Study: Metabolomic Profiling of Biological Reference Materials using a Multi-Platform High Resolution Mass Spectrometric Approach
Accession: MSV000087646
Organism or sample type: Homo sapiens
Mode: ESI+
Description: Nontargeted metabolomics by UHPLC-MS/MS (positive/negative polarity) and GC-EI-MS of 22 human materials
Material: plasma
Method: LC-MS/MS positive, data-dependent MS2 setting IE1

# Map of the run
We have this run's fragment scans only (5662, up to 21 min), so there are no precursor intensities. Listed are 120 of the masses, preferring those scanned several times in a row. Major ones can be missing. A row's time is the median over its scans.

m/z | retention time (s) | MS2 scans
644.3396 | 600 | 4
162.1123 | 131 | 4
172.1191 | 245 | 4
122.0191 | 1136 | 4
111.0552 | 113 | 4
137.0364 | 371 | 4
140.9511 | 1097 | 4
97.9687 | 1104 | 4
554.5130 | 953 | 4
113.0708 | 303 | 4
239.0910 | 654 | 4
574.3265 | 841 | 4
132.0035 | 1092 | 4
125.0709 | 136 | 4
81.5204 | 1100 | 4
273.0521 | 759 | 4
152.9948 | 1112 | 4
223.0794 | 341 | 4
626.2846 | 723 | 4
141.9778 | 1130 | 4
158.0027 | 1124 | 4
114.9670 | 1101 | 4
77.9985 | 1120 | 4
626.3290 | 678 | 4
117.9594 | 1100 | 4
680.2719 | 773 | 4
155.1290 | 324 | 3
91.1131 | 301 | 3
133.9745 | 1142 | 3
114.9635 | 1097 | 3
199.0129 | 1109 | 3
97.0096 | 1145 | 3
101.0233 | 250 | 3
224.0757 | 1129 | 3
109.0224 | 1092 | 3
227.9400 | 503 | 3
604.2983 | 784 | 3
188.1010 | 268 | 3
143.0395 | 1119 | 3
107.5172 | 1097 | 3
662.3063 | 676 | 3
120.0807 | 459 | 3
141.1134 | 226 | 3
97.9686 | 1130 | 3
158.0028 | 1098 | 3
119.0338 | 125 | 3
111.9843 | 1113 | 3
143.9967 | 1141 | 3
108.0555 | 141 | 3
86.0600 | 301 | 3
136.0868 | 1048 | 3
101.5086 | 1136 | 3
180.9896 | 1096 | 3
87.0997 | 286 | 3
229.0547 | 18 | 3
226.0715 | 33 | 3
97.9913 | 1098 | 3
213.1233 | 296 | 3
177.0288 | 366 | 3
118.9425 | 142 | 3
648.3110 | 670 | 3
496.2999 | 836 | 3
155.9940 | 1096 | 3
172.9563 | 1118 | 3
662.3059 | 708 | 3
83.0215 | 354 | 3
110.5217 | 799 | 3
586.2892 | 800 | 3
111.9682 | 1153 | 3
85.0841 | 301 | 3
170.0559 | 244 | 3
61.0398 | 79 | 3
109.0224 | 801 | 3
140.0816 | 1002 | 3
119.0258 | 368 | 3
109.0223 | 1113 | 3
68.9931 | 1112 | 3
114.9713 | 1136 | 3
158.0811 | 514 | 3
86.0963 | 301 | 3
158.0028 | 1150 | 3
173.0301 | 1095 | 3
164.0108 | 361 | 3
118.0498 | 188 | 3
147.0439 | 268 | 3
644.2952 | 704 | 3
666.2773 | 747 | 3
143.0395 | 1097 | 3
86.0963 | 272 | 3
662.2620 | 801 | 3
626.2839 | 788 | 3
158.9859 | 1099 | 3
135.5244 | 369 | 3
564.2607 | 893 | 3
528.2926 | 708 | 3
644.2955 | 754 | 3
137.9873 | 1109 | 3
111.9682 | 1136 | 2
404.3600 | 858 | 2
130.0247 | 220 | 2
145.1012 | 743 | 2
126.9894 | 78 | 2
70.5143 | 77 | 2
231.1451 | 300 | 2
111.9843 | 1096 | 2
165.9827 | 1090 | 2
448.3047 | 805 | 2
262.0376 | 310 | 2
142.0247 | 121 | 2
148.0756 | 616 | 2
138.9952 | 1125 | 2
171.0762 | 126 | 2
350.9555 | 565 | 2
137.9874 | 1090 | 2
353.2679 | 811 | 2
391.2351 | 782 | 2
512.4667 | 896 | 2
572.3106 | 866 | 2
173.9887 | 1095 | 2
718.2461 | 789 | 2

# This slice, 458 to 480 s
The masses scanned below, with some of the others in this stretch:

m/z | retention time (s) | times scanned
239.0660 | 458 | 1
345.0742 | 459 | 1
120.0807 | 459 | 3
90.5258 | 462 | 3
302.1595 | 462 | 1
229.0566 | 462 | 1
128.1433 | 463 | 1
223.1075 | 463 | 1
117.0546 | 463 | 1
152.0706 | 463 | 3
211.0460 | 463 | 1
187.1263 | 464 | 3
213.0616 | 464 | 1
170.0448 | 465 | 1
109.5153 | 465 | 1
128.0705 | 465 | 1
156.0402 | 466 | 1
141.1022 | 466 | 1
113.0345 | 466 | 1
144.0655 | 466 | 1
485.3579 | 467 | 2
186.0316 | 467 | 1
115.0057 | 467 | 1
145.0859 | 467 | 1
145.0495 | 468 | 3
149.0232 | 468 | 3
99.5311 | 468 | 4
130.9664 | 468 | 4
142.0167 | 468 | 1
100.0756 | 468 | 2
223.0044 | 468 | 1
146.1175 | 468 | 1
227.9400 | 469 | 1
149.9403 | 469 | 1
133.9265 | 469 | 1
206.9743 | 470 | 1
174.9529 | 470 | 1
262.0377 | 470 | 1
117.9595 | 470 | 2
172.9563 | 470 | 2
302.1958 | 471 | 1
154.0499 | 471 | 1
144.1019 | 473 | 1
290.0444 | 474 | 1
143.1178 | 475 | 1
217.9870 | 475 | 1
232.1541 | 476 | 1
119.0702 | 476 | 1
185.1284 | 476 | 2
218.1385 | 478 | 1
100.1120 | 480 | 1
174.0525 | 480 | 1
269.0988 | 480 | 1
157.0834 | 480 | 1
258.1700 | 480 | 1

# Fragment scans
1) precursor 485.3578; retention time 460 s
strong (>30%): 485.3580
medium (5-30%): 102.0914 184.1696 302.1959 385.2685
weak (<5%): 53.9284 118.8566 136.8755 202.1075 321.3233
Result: C26H49N2O6+; most likely C26H48N2O6 as [M+H]+. No structure assigned. Confidence 0.95.
Annotated peaks: 102.0914: C5H12NO+; 184.1696: C11H22NO+; 202.1075: C9H16NO4+; 302.1959: C15H28NO5+; 385.2685: C20H37N2O5+; 485.3580: C26H49N2O6+ (precursor)
Candidates for C26H48N2O6 [M+H]+, with the chance of each: CC1(C)CC(OC(=O)CCC(=O)OC2CC(C)(C)N(CCO)C(C)(C)C2)CC(C)(C)N1CCO: 0.49; CCON1C(C)(C)CC(OC(=O)CCC(=O)OC2CC(C)(C)N(OCC)C(C)(C)C2)CC1(C)C: 0.05; not listed: 0.46

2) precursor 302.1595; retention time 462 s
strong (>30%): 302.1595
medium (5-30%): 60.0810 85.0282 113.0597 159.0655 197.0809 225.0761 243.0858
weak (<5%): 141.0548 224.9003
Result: Lipid: CAR 7:2;O2 (C14H23NO6, [M+H]+).
Annotated peaks: 60.0810: C3H10N+; 85.0282: C4H5O2+; 113.0597: C6H9O2+; 141.0548: C7H9O3+; 159.0655: C7H11O4+; 197.0809: C10H13O4+; 225.0761: C11H13O5+; 243.0858: C11H15O6+; 302.1595: C14H24NO6+ (precursor)

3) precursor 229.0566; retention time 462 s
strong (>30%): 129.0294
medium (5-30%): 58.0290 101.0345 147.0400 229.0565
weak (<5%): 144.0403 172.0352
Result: C7H9N4O5+; most likely C7H8N4O5 as [M+H]+. No structure assigned. Confidence 0.84.
Annotated peaks: 58.0290: C2H4NO+; 101.0345: C3H5N2O2+; 129.0294: C4H5N2O3+; 144.0403: C4H6N3O3+; 147.0400: C4H7N2O4+; 172.0352: C5H6N3O4+; 229.0565: C7H9N4O5+ (precursor)

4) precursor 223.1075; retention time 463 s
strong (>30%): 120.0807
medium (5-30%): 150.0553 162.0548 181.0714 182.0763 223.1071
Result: C11H15N2O3+; most likely C11H14N2O3 as [M+H]+. No structure assigned. Confidence 0.94.
Annotated peaks: 120.0807: C8H10N+; 150.0553: C8H8NO2+; 162.0548: C9H8NO2+; 223.1071: C11H15N2O3+ (precursor)
Candidates for C11H14N2O3 [M+H]+, with the chance of each: Glycyl-phenylalanine, NCC(=O)NC(Cc1ccccc1)C(=O)O: 0.06; Cc1cc(N)c(C)c(C(=O)NCC(=O)O)c1 (in silico): 0.04; not listed: 0.90

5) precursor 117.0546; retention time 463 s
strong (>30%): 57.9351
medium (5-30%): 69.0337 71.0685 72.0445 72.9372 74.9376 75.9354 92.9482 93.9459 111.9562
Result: C5H9O3+; most likely C5H8O3 as [M+H]+. No structure assigned. Much of the strong signal is not assigned to this ion.

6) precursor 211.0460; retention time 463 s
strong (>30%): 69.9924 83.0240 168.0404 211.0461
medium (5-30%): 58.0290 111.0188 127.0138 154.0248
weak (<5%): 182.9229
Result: C7H7N4O4+; most likely C7H6N4O4 as [M+H]+. No structure assigned. Confidence 0.95.
Annotated peaks: 58.0290: C2H4NO+; 69.9924: C2NO2+; 83.0240: C3H3N2O+; 111.0188: C4H3N2O2+; 127.0138: C4H3N2O3+; 154.0248: C5H4N3O3+; 168.0404: C6H6N3O3+; 211.0461: C7H7N4O4+ (precursor)
Candidates for C7H6N4O4 [M+H]+, with the chance of each: Cn1c(=O)[nH]c2c(=O)[nH]c(=O)[nH]c2c1=O: 0.32; 1-methyl-5,8-dihydropteridine-2,4,6,7-tetrone, Cn1c(=O)[nH]c(=O)c2[nH]c(=O)c(=O)[nH]c21: 0.04; not listed: 0.64

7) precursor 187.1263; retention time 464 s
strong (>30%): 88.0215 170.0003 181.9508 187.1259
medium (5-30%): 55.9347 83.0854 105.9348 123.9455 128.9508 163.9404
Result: Composition C9H19N2S+; not identified further. This scan alone may not settle the call.

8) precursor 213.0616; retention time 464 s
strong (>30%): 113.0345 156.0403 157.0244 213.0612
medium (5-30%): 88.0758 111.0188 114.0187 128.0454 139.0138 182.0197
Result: C7H9N4O4+; most likely C7H8N4O4 as [M+H]+. No structure assigned. Confidence 0.98.
Annotated peaks: 111.0188: C4H3N2O2+; 113.0345: C4H5N2O2+; 114.0187: C4H4NO3+; 128.0454: C4H6N3O2+; 139.0138: C5H3N2O3+; 156.0403: C5H6N3O3+; 157.0244: C5H5N2O4+; 182.0197: C6H4N3O4+; 213.0612: C7H9N4O4+ (precursor)

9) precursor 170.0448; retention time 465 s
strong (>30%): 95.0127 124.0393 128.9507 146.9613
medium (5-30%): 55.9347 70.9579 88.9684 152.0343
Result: Composition C7H8NO4+; not identified further. Much of the strong signal is not assigned to this ion.

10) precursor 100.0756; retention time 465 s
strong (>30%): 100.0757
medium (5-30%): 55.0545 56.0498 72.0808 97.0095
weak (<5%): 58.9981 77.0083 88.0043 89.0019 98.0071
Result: Composition C5H10NO+; not identified further. Confidence 1.00.
Annotated peaks: 55.0545: C4H7+; 56.0498: C3H6N+; 72.0808: C4H10N+; 100.0757: C5H10NO+ (precursor)
Candidates for C5H9NO [M+H]+, with the chance of each: butan-2-one cyanohydrin, CCC(C)(O)C#N: 0.18; not listed: 0.82

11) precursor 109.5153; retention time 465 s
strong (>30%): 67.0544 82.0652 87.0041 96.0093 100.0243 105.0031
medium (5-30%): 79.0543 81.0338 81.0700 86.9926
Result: Unassigned.

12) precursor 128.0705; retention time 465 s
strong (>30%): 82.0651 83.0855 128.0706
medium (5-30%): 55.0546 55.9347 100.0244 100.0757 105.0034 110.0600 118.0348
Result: Composition C6H10NO2+; not identified further. Confidence 0.99.
Annotated peaks: 55.0546: C4H7+; 82.0651: C5H8N+; 100.0757: C5H10NO+; 110.0600: C6H8NO+; 128.0706: C6H10NO2+ (precursor)

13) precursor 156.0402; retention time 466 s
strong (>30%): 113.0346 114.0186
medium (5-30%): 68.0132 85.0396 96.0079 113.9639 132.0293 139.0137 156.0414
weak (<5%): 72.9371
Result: Composition C5H6N3O3+; not identified further. Confidence 1.00.
Annotated peaks: 68.0132: C3H2NO+; 85.0396: C3H5N2O+; 96.0079: C4H2NO2+; 113.0346: C4H5N2O2+; 114.0186: C4H4NO3+; 139.0137: C5H3N2O3+; 156.0414: C5H6N3O3+ (precursor)

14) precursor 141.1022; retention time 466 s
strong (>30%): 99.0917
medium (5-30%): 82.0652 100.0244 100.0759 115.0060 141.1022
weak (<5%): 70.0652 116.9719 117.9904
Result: [M+H]+ of C7H12N2O; best candidate, uncertain: N-(4-cyanobutyl)acetamide, CC(=O)NCCCCC#N. Confidence 0.67.
Annotated peaks: 70.0652: C4H8N+; 82.0652: C5H8N+; 99.0917: C5H11N2+; 100.0759: C5H10NO+; 141.1022: C7H13N2O+ (precursor)
Candidates for C7H12N2O [M+H]+, with the chance of each: N-(4-cyanobutyl)acetamide, CC(=O)NCCCCC#N: 0.67; not listed: 0.33

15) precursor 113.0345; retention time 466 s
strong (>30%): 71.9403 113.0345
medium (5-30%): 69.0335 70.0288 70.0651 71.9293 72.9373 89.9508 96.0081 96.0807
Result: C4H5N2O2+; most likely C4H4N2O2 as [M+H]+. No structure assigned.

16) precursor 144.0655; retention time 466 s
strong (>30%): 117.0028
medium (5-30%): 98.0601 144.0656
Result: Composition C6H10NO3+; not identified further. This scan alone may not settle the call. Much of the strong signal is not assigned to this ion.

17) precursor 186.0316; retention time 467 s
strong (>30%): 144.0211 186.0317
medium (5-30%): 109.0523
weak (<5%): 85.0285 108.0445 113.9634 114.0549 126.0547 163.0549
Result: C8H9ClNO2+; most likely C8H8ClNO2 as [M+H]+. No structure assigned. Confidence 0.98.
Annotated peaks: 85.0285: C4H5O2+; 108.0445: C6H6NO+; 109.0523: C6H7NO+•; 114.0549: C5H8NO2+; 126.0547: C6H8NO2+; 144.0211: C6H7ClNO+; 186.0317: C8H9ClNO2+ (precursor)
Candidates for C8H8ClNO2 [M+H]+, with the chance of each: N-(3-chloro-4-hydroxyphenyl)acetamide, CC(=O)Nc1ccc(O)c(Cl)c1: 0.26; not listed: 0.74

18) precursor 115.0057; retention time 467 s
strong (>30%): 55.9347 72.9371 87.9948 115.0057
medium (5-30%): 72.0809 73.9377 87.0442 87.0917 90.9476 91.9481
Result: Losses from the precursor: HCN to 87.9948.

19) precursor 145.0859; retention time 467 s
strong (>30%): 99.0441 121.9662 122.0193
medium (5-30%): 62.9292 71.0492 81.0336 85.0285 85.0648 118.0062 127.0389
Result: C7H13O3+; most likely C7H12O3 as [M+H]+. No structure assigned.

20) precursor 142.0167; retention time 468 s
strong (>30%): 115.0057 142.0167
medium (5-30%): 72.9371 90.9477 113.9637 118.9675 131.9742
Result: Tentative composition C5H5ClN3+. Confidence 0.60.
Annotated peaks: 115.0057: C4H4ClN2+; 142.0167: C5H5ClN3+ (precursor)
Candidates for C5H4ClN3 [M+H]+, with the chance of each: 2-(4-chloropyrazol-1-yl)acetonitrile, N#CCn1cc(Cl)cn1: 0.13; N#CCc1[nH]cnc1Cl (in silico): 0.06; not listed: 0.81

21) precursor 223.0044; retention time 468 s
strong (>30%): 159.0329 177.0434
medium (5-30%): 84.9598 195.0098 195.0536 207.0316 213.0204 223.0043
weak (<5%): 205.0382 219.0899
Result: Likely metal adduct ion. Confidence 0.66.

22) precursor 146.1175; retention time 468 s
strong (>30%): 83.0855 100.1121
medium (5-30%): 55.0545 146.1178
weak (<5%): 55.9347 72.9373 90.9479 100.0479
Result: Composition C7H16NO2+; not identified further. Confidence 1.00.
Annotated peaks: 55.0545: C4H7+; 83.0855: C6H11+; 100.1121: C6H14N+; 146.1178: C7H16NO2+ (precursor)

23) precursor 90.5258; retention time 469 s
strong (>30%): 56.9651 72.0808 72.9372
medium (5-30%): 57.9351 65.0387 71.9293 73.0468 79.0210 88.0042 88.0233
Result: Unknown.

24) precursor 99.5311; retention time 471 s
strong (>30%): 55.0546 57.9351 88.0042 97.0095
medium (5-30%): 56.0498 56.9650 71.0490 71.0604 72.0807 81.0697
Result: Not annotated.

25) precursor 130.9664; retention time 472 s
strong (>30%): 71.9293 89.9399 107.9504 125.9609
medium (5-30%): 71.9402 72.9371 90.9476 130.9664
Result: Likely inorganic or metal-containing ion. Confidence 0.80.

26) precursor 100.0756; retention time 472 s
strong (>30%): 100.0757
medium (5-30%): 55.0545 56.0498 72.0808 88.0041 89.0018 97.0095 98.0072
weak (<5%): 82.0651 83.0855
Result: Composition C5H10NO+; not identified further.

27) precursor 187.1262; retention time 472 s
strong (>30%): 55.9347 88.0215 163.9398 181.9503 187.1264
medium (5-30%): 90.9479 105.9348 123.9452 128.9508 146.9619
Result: Composition C9H19N2S+; not identified further. This scan alone may not settle the call. Much of the strong signal is not assigned to this ion.

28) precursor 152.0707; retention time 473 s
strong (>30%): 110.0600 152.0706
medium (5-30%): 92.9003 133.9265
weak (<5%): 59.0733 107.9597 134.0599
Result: Likely Acetaminophen, CC(=O)Nc1ccc(O)cc1 (C8H9NO2, [M+H]+). Confidence 0.72.
Annotated peaks: 110.0600: C6H8NO+; 134.0599: C8H8NO+; 152.0706: C8H10NO2+ (precursor)
Candidates for C8H9NO2 [M+H]+, with the chance of each: Acetaminophen, CC(=O)Nc1ccc(O)cc1: 0.72; not listed: 0.28

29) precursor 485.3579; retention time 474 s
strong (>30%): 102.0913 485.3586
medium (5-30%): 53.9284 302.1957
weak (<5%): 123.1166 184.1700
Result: Likely CC1(C)CC(OC(=O)CCC(=O)OC2CC(C)(C)N(CCO)C(C)(C)C2)CC(C)(C)N1CCO (C26H48N2O6, [M+H]+). Confidence 0.71.
Annotated peaks: 102.0913: C5H12NO+; 123.1166: C9H15+; 184.1700: C11H22NO+ (*C1CC(C)(C)N(CCO)C(C)(C)C1); 302.1957: C15H28NO5+ (*OC(=O)CCC(=O)OC1CC(C)(C)N(CCO)C(C)(C)C1); 485.3586: C26H49N2O6+ (precursor)
Candidates for C26H48N2O6 [M+H]+, with the chance of each: CC1(C)CC(OC(=O)CCC(=O)OC2CC(C)(C)N(CCO)C(C)(C)C2)CC(C)(C)N1CCO: 0.71; CCON1C(C)(C)CC(OC(=O)CCC(=O)OC2CC(C)(C)N(OCC)C(C)(C)C2)CC1(C)C: 0.04; not listed: 0.25

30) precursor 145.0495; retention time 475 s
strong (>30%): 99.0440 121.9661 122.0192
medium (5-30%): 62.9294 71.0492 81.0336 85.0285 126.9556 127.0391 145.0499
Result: Composition C6H9O4+; not identified further. Much of the strong signal is not assigned to this ion.

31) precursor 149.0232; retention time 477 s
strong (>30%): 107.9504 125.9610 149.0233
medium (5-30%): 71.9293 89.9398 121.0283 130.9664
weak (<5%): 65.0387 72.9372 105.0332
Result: Likely inorganic or metal-containing ion. Confidence 0.80.

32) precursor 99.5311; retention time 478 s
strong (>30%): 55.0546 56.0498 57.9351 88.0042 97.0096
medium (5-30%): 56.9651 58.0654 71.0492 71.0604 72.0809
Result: Not annotated.

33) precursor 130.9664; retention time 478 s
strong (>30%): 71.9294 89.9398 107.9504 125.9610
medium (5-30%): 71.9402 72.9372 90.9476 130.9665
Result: Likely inorganic or metal-containing ion. Confidence 0.80.

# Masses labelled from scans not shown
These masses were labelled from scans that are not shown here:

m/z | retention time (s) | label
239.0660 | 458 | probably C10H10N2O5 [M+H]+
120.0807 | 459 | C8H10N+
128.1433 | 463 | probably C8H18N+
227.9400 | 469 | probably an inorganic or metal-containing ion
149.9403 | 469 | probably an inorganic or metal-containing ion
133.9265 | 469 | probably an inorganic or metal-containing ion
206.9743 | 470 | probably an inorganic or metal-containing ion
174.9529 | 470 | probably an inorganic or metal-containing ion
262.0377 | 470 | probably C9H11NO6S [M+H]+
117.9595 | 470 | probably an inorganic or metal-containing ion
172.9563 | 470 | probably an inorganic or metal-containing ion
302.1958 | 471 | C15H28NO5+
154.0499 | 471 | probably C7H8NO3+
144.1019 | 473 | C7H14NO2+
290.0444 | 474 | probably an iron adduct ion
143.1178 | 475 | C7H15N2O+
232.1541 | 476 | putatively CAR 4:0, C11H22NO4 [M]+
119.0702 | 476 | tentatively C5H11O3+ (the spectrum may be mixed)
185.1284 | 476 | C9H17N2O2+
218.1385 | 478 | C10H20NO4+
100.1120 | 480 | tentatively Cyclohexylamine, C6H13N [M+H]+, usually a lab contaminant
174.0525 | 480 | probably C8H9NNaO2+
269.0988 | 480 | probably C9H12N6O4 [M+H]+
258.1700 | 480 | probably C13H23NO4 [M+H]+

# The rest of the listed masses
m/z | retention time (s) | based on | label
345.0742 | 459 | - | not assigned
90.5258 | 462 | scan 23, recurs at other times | not assigned (perhaps background, or a peak's tail)
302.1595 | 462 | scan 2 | CAR 7:2;O2, C14H23NO6 [M+H]+
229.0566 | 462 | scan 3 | probably C7H8N4O5 [M+H]+
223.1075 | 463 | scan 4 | probably C11H14N2O3 [M+H]+
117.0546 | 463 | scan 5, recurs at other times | probably C5H8O3 [M+H]+ (the spectrum may be mixed) (perhaps background, or a peak's tail)
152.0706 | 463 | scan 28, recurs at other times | likely Acetaminophen, C8H9NO2 [M+H]+ (perhaps background, or a peak's tail)
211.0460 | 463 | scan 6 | probably C7H6N4O4 [M+H]+
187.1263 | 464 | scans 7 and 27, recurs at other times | probably C9H19N2S+ (perhaps background, or a peak's tail)
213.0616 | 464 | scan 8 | probably C7H8N4O4 [M+H]+
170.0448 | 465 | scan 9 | probably C7H8NO4+ (the spectrum may be mixed)
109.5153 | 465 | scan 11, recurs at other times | not assigned (perhaps background, or a peak's tail)
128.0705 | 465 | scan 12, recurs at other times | C6H10NO2+ (perhaps background, or a peak's tail)
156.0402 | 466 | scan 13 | C5H6N3O3+
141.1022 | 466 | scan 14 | tentatively N-(4-cyanobutyl)acetamide, C7H12N2O [M+H]+
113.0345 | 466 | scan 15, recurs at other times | probably C4H4N2O2 [M+H]+ (perhaps background, or a peak's tail)
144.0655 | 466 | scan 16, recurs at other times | probably C6H10NO3+ (the spectrum may be mixed) (perhaps background, or a peak's tail)
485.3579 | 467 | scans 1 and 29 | likely CC1(C)CC(OC(=O)CCC(=O)OC2CC(C)(C)N(CCO)C(C)(C)C2)CC(C)(C)N1CCO, C26H48N2O6 [M+H]+, usually a lab contaminant
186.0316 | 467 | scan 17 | probably C8H8ClNO2 [M+H]+
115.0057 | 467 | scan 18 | not assigned
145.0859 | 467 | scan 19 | probably C7H12O3 [M+H]+
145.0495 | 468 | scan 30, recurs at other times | probably C6H9O4+ (the spectrum may be mixed) (perhaps background, or a peak's tail)
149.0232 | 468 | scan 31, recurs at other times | probably an inorganic or metal-containing ion (perhaps background, or a peak's tail)
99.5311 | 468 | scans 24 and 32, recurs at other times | not assigned (perhaps background, or a peak's tail)
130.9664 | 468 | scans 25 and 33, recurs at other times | probably an inorganic or metal-containing ion (perhaps background, or a peak's tail)
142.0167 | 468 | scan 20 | tentatively C5H5ClN3+
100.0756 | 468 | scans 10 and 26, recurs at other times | C5H10NO+ (perhaps background, or a peak's tail)
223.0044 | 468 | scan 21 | probably a metal adduct ion
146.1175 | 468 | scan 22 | C7H16NO2+
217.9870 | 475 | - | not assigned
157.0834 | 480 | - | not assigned